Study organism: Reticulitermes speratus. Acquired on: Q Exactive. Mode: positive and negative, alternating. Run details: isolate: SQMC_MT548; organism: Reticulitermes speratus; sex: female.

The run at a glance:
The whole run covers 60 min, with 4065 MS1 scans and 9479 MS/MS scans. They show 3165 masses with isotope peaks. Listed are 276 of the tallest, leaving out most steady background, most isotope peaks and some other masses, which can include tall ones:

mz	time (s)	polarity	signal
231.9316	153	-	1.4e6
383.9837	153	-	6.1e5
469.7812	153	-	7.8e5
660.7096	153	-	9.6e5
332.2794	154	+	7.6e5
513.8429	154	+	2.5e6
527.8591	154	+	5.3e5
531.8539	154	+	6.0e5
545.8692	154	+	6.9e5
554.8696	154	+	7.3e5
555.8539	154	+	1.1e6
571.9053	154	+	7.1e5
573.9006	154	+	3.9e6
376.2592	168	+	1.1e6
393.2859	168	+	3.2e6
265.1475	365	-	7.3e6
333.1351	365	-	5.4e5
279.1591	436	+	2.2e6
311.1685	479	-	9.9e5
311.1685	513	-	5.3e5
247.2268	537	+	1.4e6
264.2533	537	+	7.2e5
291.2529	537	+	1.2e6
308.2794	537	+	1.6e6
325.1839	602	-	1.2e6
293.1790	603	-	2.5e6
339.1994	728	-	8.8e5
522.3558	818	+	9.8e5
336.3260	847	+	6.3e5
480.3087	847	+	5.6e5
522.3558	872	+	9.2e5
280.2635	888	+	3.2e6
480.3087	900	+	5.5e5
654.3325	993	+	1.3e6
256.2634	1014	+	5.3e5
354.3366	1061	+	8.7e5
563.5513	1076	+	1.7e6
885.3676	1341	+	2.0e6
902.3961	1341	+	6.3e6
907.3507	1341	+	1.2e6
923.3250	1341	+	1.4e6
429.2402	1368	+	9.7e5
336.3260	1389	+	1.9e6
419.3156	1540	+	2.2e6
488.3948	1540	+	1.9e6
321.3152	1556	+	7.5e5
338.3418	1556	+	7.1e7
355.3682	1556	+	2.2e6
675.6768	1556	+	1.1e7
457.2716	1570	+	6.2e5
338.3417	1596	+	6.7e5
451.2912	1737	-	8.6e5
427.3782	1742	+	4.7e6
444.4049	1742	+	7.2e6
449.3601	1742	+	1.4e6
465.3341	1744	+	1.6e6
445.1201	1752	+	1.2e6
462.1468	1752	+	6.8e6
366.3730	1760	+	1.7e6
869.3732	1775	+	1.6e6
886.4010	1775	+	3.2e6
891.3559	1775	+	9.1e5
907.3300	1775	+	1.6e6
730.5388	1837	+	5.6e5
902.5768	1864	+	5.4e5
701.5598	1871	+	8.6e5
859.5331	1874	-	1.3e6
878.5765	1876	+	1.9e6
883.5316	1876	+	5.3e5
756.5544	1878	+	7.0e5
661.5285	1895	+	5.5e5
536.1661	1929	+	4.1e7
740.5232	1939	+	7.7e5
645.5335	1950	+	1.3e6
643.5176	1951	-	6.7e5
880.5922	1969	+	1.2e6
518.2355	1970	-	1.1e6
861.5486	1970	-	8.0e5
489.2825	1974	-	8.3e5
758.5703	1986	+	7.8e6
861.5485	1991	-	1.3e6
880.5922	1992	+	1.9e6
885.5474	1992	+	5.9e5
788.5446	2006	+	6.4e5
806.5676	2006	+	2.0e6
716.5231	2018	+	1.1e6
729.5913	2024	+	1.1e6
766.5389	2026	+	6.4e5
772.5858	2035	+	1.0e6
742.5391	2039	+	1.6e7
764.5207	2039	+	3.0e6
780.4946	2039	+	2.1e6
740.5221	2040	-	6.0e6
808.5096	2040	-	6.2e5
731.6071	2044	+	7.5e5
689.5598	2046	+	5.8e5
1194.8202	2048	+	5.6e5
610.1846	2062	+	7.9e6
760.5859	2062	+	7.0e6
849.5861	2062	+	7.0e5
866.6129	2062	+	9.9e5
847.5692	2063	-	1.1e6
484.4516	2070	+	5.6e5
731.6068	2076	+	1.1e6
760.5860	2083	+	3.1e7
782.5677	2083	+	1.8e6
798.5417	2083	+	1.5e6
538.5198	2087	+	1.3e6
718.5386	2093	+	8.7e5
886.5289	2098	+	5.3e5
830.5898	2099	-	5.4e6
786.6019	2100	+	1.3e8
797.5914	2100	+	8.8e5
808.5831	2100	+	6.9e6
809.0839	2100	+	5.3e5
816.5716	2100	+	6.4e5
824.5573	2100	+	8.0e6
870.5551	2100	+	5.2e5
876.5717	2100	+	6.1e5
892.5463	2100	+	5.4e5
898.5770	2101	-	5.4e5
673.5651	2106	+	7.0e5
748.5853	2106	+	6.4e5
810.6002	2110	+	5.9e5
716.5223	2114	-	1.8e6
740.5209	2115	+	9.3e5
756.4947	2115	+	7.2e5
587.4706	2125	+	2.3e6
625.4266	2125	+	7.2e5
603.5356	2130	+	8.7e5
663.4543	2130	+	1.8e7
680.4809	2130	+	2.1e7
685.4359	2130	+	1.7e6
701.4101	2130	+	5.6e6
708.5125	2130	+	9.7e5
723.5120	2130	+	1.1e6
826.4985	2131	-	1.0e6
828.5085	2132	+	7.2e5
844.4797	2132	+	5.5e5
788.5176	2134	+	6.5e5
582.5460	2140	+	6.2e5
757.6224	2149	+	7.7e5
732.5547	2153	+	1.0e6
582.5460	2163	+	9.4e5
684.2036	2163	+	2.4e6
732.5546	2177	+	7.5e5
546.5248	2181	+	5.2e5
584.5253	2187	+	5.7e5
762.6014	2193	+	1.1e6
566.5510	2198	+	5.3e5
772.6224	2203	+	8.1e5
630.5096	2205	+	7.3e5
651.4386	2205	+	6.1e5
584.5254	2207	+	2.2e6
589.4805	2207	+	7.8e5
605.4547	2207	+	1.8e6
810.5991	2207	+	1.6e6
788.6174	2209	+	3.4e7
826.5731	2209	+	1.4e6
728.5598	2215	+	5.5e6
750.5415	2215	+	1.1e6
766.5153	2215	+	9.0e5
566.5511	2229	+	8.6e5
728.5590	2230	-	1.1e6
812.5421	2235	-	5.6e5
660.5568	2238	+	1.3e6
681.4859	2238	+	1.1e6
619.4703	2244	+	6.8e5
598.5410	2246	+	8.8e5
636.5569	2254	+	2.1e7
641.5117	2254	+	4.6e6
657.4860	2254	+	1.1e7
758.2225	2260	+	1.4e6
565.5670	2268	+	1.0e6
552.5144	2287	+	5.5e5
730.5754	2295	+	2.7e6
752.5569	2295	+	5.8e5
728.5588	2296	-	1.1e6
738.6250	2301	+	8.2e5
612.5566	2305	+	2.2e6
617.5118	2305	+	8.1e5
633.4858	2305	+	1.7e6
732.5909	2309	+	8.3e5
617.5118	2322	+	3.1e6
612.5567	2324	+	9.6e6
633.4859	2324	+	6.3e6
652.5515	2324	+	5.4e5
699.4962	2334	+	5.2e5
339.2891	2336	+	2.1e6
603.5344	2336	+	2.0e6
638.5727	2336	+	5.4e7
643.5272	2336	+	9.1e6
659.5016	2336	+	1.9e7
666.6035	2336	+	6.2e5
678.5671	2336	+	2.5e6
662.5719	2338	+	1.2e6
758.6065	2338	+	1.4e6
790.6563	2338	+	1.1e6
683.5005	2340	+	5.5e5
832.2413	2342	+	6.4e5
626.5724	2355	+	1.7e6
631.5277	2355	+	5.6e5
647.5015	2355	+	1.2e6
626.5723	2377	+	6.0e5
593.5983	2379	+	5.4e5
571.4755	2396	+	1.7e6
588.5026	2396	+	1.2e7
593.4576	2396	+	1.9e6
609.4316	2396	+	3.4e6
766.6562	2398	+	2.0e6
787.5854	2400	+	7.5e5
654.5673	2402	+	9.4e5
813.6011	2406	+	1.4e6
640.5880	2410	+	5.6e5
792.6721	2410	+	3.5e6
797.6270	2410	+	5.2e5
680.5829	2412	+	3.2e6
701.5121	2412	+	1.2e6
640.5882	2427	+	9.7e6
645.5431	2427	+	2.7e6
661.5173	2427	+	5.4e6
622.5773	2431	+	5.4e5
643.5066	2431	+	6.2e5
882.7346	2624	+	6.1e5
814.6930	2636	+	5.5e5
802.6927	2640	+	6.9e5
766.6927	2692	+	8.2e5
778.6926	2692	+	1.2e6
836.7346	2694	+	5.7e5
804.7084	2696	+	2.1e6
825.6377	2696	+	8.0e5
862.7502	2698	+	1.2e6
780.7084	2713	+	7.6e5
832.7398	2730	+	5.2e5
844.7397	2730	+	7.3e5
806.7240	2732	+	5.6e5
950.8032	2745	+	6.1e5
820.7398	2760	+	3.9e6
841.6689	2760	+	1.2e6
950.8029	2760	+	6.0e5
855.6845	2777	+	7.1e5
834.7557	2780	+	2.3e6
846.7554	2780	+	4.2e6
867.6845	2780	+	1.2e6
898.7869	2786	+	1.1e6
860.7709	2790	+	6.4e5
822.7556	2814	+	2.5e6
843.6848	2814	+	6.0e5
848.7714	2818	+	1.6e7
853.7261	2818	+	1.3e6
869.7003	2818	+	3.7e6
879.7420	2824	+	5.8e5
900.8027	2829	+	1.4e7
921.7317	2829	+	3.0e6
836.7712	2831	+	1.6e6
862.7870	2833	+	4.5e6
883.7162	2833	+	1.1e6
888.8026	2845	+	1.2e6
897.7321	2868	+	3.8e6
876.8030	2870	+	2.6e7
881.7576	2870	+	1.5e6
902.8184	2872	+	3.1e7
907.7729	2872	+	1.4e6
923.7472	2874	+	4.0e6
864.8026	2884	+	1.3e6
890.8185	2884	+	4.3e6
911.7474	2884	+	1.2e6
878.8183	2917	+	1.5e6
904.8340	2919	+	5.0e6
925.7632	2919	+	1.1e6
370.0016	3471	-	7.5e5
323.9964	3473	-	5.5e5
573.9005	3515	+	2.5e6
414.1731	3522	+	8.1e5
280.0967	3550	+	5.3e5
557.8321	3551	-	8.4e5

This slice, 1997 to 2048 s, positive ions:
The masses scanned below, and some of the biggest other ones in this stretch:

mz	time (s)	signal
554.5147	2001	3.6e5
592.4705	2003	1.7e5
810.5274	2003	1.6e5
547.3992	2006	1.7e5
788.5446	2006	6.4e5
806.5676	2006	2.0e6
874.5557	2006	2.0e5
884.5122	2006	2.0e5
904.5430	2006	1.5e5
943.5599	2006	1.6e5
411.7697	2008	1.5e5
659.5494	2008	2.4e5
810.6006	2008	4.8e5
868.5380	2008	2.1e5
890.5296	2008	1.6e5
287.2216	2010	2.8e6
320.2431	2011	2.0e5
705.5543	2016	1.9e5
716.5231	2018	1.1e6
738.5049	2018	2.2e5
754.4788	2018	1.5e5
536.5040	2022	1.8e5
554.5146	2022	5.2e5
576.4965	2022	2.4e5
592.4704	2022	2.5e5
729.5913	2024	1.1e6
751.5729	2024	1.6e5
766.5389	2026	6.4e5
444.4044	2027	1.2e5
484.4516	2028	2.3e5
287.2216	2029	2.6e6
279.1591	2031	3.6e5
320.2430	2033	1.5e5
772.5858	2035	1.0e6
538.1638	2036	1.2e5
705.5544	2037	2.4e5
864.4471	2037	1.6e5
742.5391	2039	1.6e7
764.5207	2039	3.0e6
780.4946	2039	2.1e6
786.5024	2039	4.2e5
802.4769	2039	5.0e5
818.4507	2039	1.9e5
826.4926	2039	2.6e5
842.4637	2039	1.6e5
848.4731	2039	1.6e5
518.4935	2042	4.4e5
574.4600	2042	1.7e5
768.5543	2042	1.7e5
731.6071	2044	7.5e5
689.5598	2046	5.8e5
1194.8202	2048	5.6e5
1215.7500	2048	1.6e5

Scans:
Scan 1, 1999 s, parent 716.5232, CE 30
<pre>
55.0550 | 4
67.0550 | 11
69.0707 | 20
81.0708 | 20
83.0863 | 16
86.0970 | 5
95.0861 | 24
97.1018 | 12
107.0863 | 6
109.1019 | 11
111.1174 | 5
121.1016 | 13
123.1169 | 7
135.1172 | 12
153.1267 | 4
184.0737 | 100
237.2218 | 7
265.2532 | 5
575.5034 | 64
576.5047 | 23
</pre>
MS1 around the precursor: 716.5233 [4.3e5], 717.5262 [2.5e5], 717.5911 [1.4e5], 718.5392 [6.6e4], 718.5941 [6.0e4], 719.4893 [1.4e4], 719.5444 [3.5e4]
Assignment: Ion formula C39H75NO8P+; adduct and structure open. Estimated probability 1.00. Likely class: Glycerophospholipids.
Fragment ions: 55.0550 C4H7+ | 67.0550 C5H7+ | 69.0707 C5H9+ | 81.0708 C6H9+ | 83.0863 C6H11+ | 86.0970 C5H12N+ | 95.0861 C7H11+ | 97.1018 C7H13+ | 107.0863 C8H11+ | 109.1019 C8H13+ | 111.1174 C8H15+ | 121.1016 C9H13+ | 123.1169 C9H15+ | 135.1172 C10H15+ | 184.0737 C5H15NO4P+ | 237.2218 C16H29O+ | 265.2532 C18H33O+ | 575.5034 C37H67O4+

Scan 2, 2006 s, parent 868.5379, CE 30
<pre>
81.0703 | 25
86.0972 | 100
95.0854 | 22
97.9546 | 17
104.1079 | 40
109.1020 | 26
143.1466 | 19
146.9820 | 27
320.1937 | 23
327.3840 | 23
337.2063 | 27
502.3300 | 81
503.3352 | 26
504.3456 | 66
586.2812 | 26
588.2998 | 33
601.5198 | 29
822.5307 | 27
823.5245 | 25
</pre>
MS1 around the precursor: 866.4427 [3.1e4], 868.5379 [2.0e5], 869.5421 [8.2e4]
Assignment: Not annotated.

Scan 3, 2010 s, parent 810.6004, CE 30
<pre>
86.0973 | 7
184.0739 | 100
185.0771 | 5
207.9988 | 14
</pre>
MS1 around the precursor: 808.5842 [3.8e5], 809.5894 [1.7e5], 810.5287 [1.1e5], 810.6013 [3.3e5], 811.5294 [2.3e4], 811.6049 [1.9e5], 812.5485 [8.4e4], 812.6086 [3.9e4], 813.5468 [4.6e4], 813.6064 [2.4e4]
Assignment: Fragments are those of a phosphatidylcholine. Mass fits PC 38:4, C46H84NO8P, as [M+H]+.
Fragment ions: 86.0973 C5H12N+ | 184.0739 C5H15NO4P+

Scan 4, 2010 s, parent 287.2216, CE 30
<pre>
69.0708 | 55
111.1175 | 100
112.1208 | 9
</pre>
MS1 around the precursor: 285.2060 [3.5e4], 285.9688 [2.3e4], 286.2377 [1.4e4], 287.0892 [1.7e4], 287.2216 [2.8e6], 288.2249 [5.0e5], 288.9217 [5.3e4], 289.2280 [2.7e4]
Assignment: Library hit: 2,2,4-Trimethyl-1,3-pentadienol diisobutyrate; C16H30O4; [M+H]+; CC(C)C(=O)OCC(C)(C)C(OC(=O)C(C)C)C(C)C. A positional isomer or stereoisomer could give the same spectrum. (Carboxylic acids and derivatives).
Fragment ions: 69.0708 C5H9+ | 111.1175 C8H15+

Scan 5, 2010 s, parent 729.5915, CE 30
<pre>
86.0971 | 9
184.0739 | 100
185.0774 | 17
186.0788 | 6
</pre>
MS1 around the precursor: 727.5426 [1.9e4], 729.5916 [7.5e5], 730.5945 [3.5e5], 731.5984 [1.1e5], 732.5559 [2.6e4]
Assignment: SM 36:2;O2, C41H81N2O6P, [M+H]+; sphingomyelin by its class-specific fragments. Only the total of carbons and double bonds is known.
Fragment ions: 86.0971 C5H12N+ | 184.0739 C5H15NO4P+

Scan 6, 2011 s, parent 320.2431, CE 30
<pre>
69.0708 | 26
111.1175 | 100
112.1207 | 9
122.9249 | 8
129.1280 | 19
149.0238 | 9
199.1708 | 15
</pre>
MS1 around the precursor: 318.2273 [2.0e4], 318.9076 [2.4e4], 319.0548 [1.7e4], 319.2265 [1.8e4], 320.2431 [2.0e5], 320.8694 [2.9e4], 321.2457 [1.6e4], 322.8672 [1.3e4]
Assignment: Likely formula C16H30O5 ([M+NH4]+, ion C16H34NO5+). Estimated probability 0.96.
Fragment ions: 69.0708 C5H9+ | 111.1175 C8H15+ | 129.1280 C8H17O+

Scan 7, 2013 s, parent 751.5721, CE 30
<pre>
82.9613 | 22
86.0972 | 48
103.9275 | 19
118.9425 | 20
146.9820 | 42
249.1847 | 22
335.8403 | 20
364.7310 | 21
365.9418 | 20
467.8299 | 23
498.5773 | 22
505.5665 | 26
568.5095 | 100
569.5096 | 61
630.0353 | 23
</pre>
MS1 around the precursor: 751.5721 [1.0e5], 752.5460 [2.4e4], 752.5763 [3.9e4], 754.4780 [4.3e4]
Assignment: Elutes with scan 5, and the two masses fit one molecule, C41H81N2O6P, as [M+H]+ there and [M+Na]+ here. That would make the ion C41H81N2NaO6P+.
Fragment ions: 86.0972 C5H12N+ | 146.9820 C2H5NaO4P+ | 249.1847 C16H25O2+

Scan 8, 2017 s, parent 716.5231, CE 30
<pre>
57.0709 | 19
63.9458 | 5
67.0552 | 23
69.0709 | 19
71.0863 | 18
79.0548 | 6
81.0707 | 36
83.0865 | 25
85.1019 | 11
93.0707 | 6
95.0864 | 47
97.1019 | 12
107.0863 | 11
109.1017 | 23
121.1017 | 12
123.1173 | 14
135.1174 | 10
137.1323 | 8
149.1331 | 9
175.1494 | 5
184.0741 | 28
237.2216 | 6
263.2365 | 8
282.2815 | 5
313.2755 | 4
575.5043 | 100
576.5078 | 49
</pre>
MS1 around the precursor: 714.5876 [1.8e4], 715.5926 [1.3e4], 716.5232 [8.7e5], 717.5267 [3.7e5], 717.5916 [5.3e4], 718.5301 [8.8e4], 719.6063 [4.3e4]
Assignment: Ion formula C39H75NO8P+; adduct and structure open. Estimated probability 1.00. Likely class: Glycerophospholipids.
Fragment ions: 57.0709 C4H9+ | 67.0552 C5H7+ | 69.0709 C5H9+ | 71.0863 C5H11+ | 79.0548 C6H7+ | 81.0707 C6H9+ | 83.0865 C6H11+ | 85.1019 C6H13+ | 93.0707 C7H9+ | 95.0864 C7H11+ | 97.1019 C7H13+ | 107.0863 C8H11+ | 109.1017 C8H13+ | 121.1017 C9H13+ | 123.1173 C9H15+ | 135.1174 C10H15+ | 137.1323 C10H17+ | 149.1331 C11H17+ | 175.1494 C13H19+ | 184.0741 C5H15NO4P+ | 237.2216 C16H29O+ | 313.2755 C19H37O3+ | 575.5043 C37H67O4+

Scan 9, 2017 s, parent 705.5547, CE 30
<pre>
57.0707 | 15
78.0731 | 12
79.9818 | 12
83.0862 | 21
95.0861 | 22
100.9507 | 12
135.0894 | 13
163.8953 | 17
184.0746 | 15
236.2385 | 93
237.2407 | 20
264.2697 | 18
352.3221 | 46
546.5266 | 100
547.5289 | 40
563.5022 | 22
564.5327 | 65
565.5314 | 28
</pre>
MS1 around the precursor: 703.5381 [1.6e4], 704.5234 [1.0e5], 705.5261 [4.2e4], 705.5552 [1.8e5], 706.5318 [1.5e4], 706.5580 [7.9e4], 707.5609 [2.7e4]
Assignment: Ion formula C38H78N2O7P+; adduct and structure open. Estimated probability 0.94. Likely class: Organic phosphoric acids and derivatives.
Fragment ions: 57.0707 C4H9+ | 83.0862 C6H11+ | 95.0861 C7H11+ | 184.0746 C5H15NO4P+ | 236.2385 C16H30N+ | 264.2697 C18H34N+ | 352.3221 C22H42NO2+ | 546.5266 C36H68NO2+ | 565.5314 C35H69N2O3+

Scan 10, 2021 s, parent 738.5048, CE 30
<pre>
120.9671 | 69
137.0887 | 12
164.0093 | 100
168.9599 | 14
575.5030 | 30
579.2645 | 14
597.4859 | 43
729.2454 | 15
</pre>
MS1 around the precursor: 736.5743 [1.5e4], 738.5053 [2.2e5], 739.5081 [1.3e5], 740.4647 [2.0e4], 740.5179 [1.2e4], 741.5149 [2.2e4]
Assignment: This mass peaks at the same time as that of scan 1, and together they fit one molecule, C39H74NO8P, as [M+H]+ there and [M+Na]+ here. Tentatively the lipid PE 34:2 (C39H74NO8P, [M+Na]+). Another ion of the same compound would help confirm this. Estimated probability 0.93.
Fragment ions: 164.0093 C2H8NNaO4P+ | 575.5030 C35H68NaO4+ | 597.4859 C37H66NaO4+

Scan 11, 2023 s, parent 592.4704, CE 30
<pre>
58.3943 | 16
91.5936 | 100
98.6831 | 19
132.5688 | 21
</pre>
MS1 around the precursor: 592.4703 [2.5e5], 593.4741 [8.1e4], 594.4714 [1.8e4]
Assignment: Ion formula C34H67KNO4+; adduct and structure open. Another ion of the same compound would help confirm this. Much of the strong signal is not assigned to this ion.

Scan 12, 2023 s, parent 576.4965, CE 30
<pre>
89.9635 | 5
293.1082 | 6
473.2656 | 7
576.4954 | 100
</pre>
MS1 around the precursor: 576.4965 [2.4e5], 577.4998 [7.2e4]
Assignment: Comes out with scan 11, and the two masses fit one molecule, C34H67NO4, as [M+K]+ there and [M+Na]+ here. So this ion is probably C34H67NNaO4+.

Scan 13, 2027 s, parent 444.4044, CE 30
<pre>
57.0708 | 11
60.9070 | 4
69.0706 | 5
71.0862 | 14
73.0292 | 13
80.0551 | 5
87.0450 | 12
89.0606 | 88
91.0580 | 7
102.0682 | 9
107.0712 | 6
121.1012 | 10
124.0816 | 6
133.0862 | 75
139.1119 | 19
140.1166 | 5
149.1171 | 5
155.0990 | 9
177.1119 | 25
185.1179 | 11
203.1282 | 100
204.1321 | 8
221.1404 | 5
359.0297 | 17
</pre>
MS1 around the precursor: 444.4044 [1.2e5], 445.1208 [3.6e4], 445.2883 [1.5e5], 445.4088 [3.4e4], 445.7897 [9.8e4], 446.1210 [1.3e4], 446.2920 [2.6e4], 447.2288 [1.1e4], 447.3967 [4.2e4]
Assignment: Likely formula C26H50O4 ([M+NH4]+, ion C26H54NO4+). Estimated probability 0.99. Likely class: Fatty Acyls.
Possible structures for C26H50O4 [M+NH4]+ (probability): Dioctyl sebacate, CCCCCCCCOC(=O)CCCCCCCCC(=O)OCCCCCCCC, p=25% | bis (2ethylhexyl) sebacate, CCCCC(CC)COC(=O)CCCCCCCCC(=O)OCC(CC)CCCC, p=11% | bis(6-methylheptyl) decanedioate, CC(C)CCCCCOC(=O)CCCCCCCCC(=O)OCCCCCC(C)C, p=7% | something else, p=57%
Fragment ions: 57.0708 C4H9+ | 69.0706 C5H9+ | 71.0862 C5H11+ | 73.0292 C3H5O2+ | 87.0450 C4H7O2+ | 107.0712 C4H11O3+ | 121.1012 C9H13+ | 139.1119 C9H15O+ | 149.1171 C7H17O3+ | 185.1179 C10H17O3+ | 203.1282 C10H19O4+

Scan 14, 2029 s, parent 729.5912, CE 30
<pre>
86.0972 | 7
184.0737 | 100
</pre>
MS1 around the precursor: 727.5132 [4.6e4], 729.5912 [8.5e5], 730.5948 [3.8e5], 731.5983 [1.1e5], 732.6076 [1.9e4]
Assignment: [M+H]+ of SM 36:2;O2, C41H81N2O6P (rule-based lipid annotation).
Fragment ions: 86.0972 C5H12N+ | 184.0737 C5H15NO4P+

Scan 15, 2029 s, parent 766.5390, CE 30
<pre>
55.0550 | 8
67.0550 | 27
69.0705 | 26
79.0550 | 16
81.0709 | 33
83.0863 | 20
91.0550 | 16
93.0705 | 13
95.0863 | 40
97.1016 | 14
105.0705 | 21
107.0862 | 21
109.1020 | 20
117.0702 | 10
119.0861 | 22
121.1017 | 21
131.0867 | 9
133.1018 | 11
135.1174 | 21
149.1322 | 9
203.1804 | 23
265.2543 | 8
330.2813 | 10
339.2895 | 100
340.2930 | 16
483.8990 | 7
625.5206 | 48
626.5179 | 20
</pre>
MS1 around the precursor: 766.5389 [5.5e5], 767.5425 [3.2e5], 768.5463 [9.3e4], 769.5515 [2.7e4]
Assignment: [M+H]+ of PE 38:5, C43H76NO8P (rule-based lipid annotation).
Fragment ions: 55.0550 C4H7+ | 67.0550 C5H7+ | 69.0705 C5H9+ | 79.0550 C6H7+ | 81.0709 C6H9+ | 83.0863 C6H11+ | 91.0550 C7H7+ | 93.0705 C7H9+ | 95.0863 C7H11+ | 97.1016 C7H13+ | 105.0705 C8H9+ | 107.0862 C8H11+ | 109.1020 C8H13+ | 117.0702 C9H9+ | 119.0861 C9H11+ | 121.1017 C9H13+ | 131.0867 C10H11+ | 133.1018 C10H13+ | 135.1174 C10H15+ | 149.1322 C11H17+ | 203.1804 C15H23+ | 265.2543 C18H33O+ | 339.2895 C21H39O3+ | 625.5206 C41H69O4+

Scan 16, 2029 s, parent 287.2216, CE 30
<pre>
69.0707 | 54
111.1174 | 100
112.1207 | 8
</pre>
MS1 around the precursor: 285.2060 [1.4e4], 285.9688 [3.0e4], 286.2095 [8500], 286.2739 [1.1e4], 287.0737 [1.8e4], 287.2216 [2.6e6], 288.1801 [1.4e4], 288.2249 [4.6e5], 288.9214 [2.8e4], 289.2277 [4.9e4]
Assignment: [M+H]+, C16H30O4, CC(C)C(=O)OCC(C)(C)C(OC(=O)C(C)C)C(C)C, 2,2,4-Trimethyl-1,3-pentadienol diisobutyrate [level 2].
Fragment ions: 69.0707 C5H9+ | 111.1174 C8H15+

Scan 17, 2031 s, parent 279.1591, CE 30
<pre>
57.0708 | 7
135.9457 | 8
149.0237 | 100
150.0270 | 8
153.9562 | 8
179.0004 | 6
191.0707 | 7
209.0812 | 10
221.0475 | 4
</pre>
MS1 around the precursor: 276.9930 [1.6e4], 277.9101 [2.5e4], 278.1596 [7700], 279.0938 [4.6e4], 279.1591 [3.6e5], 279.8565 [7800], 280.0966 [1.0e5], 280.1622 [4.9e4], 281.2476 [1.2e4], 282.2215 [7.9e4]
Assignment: Likely formula C16H22O4 ([M+H]+, ion C16H23O4+). Estimated probability 1.00.
Fragment ions: 57.0708 C4H9+ | 149.0237 C8H5O3+ | 191.0707 C11H11O3+ (loss of C5H12O) | 209.0812 C11H13O4+ (loss of C5H10)

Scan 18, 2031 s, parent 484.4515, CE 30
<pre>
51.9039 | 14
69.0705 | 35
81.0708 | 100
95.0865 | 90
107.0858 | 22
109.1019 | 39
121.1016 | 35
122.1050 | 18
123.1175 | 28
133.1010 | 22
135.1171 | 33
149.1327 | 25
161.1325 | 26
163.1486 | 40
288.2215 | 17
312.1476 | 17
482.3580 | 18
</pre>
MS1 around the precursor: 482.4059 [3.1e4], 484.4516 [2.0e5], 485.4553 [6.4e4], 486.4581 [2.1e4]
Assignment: Ion formula C33H58NO+; adduct and structure open. Estimated probability 0.92. Likely class: Prenol lipids.
Fragment ions: 69.0705 C5H9+ | 81.0708 C6H9+ | 95.0865 C7H11+ | 107.0858 C8H11+ | 109.1019 C8H13+ | 121.1016 C9H13+ | 123.1175 C9H15+ | 133.1010 C10H13+ | 135.1171 C10H15+ | 149.1327 C11H17+ | 161.1325 C12H17+ | 163.1486 C12H19+

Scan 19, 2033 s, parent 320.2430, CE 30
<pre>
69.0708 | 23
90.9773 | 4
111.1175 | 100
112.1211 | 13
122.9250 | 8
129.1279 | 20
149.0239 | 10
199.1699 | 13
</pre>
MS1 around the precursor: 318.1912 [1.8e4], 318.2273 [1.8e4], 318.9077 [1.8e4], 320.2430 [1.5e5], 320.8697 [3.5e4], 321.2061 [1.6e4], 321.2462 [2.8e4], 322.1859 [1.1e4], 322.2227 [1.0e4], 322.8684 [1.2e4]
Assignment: Likely formula C16H30O5 ([M+NH4]+, ion C16H34NO5+). Estimated probability 0.95.
Fragment ions: 69.0708 C5H9+ | 111.1175 C8H15+ | 129.1279 C8H17O+ | 199.1699 C12H23O2+

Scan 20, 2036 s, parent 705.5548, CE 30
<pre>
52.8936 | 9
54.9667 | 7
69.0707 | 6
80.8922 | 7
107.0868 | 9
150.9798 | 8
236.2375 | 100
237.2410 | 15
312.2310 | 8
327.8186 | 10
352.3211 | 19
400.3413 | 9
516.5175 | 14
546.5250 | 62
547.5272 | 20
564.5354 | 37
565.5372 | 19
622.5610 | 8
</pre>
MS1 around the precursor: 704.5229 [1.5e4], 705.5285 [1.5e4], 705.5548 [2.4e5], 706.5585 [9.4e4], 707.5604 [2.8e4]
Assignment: Tentatively the lipid PE-Cer 36:1;O3 (C38H77N2O7P, [M+H]+). Estimated probability 0.65.
Fragment ions: 69.0707 C5H9+ | 107.0868 C8H11+ | 150.9798 C3H4O5P+ | 236.2375 C16H30N+ | 312.2310 C14H35NO4P+ | 352.3211 C22H42NO2+ | 546.5250 C36H68NO2+ | 564.5354 C36H70NO3+

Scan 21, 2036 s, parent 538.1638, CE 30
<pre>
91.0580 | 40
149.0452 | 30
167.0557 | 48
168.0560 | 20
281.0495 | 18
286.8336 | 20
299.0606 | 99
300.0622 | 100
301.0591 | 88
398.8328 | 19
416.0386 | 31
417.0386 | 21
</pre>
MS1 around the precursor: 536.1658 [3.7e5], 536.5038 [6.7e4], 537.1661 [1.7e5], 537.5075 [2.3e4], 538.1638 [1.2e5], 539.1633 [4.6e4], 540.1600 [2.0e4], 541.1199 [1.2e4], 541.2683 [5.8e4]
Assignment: Unknown.

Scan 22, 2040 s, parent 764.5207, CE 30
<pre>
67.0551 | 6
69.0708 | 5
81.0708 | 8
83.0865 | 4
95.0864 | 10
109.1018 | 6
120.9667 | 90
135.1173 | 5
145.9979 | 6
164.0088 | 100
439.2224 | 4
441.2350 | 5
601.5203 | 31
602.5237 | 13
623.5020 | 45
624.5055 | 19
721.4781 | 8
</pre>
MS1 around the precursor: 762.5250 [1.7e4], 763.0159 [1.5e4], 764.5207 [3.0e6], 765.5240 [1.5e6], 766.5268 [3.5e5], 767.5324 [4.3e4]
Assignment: Likely formula C41H76NO8P ([M+Na]+, ion C41H76NNaO8P+). Estimated probability 0.94. Likely class: Glycerophospholipids.
Fragment ions: 67.0551 C5H7+ | 69.0708 C5H9+ | 81.0708 C6H9+ | 83.0865 C6H11+ | 95.0864 C7H11+ | 109.1018 C8H13+ | 135.1173 C10H15+ | 145.9979 C2H6NNaO3P+ | 164.0088 C2H8NNaO4P+ | 439.2224 C21H37NaO6P+ | 601.5203 C39H69O4+ | 623.5020 C39H68NaO4+ | 721.4781 C39H71NaO8P+ (loss of C2H5N)

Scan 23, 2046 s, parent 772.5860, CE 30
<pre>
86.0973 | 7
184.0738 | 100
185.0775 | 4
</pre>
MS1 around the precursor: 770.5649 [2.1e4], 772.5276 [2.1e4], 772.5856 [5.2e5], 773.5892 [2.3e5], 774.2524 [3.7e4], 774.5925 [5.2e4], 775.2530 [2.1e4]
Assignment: Ion formula C43H83NO8P+; adduct and structure open. Estimated probability 1.00. Likely class: Glycerophospholipids.
Fragment ions: 86.0973 C5H12N+ | 184.0738 C5H15NO4P+

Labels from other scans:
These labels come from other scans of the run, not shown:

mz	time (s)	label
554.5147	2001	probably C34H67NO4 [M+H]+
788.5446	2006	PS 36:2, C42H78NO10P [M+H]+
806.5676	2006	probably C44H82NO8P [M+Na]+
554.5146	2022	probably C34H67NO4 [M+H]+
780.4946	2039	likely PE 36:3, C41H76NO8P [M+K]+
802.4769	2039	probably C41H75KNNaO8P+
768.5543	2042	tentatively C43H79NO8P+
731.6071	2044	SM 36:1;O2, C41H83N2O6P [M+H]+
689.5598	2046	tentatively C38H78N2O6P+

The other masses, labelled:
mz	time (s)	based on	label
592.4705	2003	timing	probably [M+K]+ of the molecule that gives 554.5147 (C34H67NO4)
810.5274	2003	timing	probably [M+Na]+ of the molecule that gives 788.5446 (PS 36:2)
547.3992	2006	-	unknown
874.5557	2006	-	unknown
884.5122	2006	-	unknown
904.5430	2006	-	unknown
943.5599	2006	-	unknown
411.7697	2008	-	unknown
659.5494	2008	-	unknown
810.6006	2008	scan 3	PC 38:4, C46H84NO8P [M+H]+
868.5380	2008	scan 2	unknown
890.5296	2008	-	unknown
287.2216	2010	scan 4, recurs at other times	putatively 2,2,4-Trimethyl-1,3-pentadienol diisobutyrate, C16H30O4 [M+H]+, usually a lab contaminant (perhaps background, or a peak's tail)
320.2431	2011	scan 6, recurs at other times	probably C16H30O5 [M+NH4]+ (perhaps background, or a peak's tail)
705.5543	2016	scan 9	C38H78N2O7P+
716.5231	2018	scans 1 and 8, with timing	probably [M+H]+ of the molecule that gives 738.5049 (tentatively PE 34:2)
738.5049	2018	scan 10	tentatively PE 34:2, C39H74NO8P [M+Na]+
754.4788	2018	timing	probably [M+K]+ of the molecule that gives 738.5049 (tentatively PE 34:2)
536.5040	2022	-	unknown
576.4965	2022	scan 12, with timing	probably [M+Na]+ of the molecule that gives 554.5146 (C34H67NO4)
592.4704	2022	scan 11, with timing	probably [M+K]+ of the molecule that gives 554.5146 (C34H67NO4)
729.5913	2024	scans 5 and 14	SM 36:2;O2, C41H81N2O6P [M+H]+
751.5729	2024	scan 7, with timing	probably [M+Na]+ of the molecule that gives 729.5913 (SM 36:2;O2)
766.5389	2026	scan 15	PE 38:5, C43H76NO8P [M+H]+
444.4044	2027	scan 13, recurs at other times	probably C26H50O4 [M+NH4]+ (perhaps background, or a peak's tail)
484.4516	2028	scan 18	C33H58NO+
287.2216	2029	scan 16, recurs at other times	putatively 2,2,4-Trimethyl-1,3-pentadienol diisobutyrate, C16H30O4 [M+H]+, usually a lab contaminant (perhaps background, or a peak's tail)
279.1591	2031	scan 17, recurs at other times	probably C16H22O4 [M+H]+ (perhaps background, or a peak's tail)
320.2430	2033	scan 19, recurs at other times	probably C16H30O5 [M+NH4]+ (perhaps background, or a peak's tail)
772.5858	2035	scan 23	C43H83NO8P+
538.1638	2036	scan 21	unknown
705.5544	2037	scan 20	tentatively PE-Cer 36:1;O3, C38H77N2O7P [M+H]+
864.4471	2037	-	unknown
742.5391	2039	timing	probably [M+H]+ of the molecule that gives 780.4946 (likely PE 36:3)
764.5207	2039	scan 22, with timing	probably [M+Na]+ of the molecule that gives 780.4946 (likely PE 36:3)
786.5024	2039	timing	probably [M+2Na-H]+ of the molecule that gives 780.4946 (likely PE 36:3)
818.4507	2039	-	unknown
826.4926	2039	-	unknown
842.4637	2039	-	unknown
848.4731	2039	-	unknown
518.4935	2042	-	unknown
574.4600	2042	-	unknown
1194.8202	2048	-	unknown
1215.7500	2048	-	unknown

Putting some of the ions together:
- At 2001 s, 2 masses probably come from one molecule, C34H67NO4: 554.5147 [M+H]+ and 592.4705 [M+K]+.
- At 2006 s, 2 masses probably come from one molecule, PS 36:2 (C42H78NO10P): 788.5446 [M+H]+ and 810.5274 [M+Na]+.
- At 2018 s, 3 masses probably come from one molecule, tentatively PE 34:2 (C39H74NO8P): 738.5049 [M+Na]+, 716.5231 [M+H]+ and 754.4788 [M+K]+.
- At 2022 s, 3 masses probably come from one molecule, C34H67NO4: 554.5146 [M+H]+, 576.4965 [M+Na]+ and 592.4704 [M+K]+.
- At 2024 s, 2 masses probably come from one molecule, SM 36:2;O2 (C41H81N2O6P): 729.5913 [M+H]+ and 751.5729 [M+Na]+.
- At 2039 s, 4 masses probably come from one molecule, likely PE 36:3 (C41H76NO8P): 780.4946 [M+K]+, 742.5391 [M+H]+, 764.5207 [M+Na]+ and 786.5024 [M+2Na-H]+.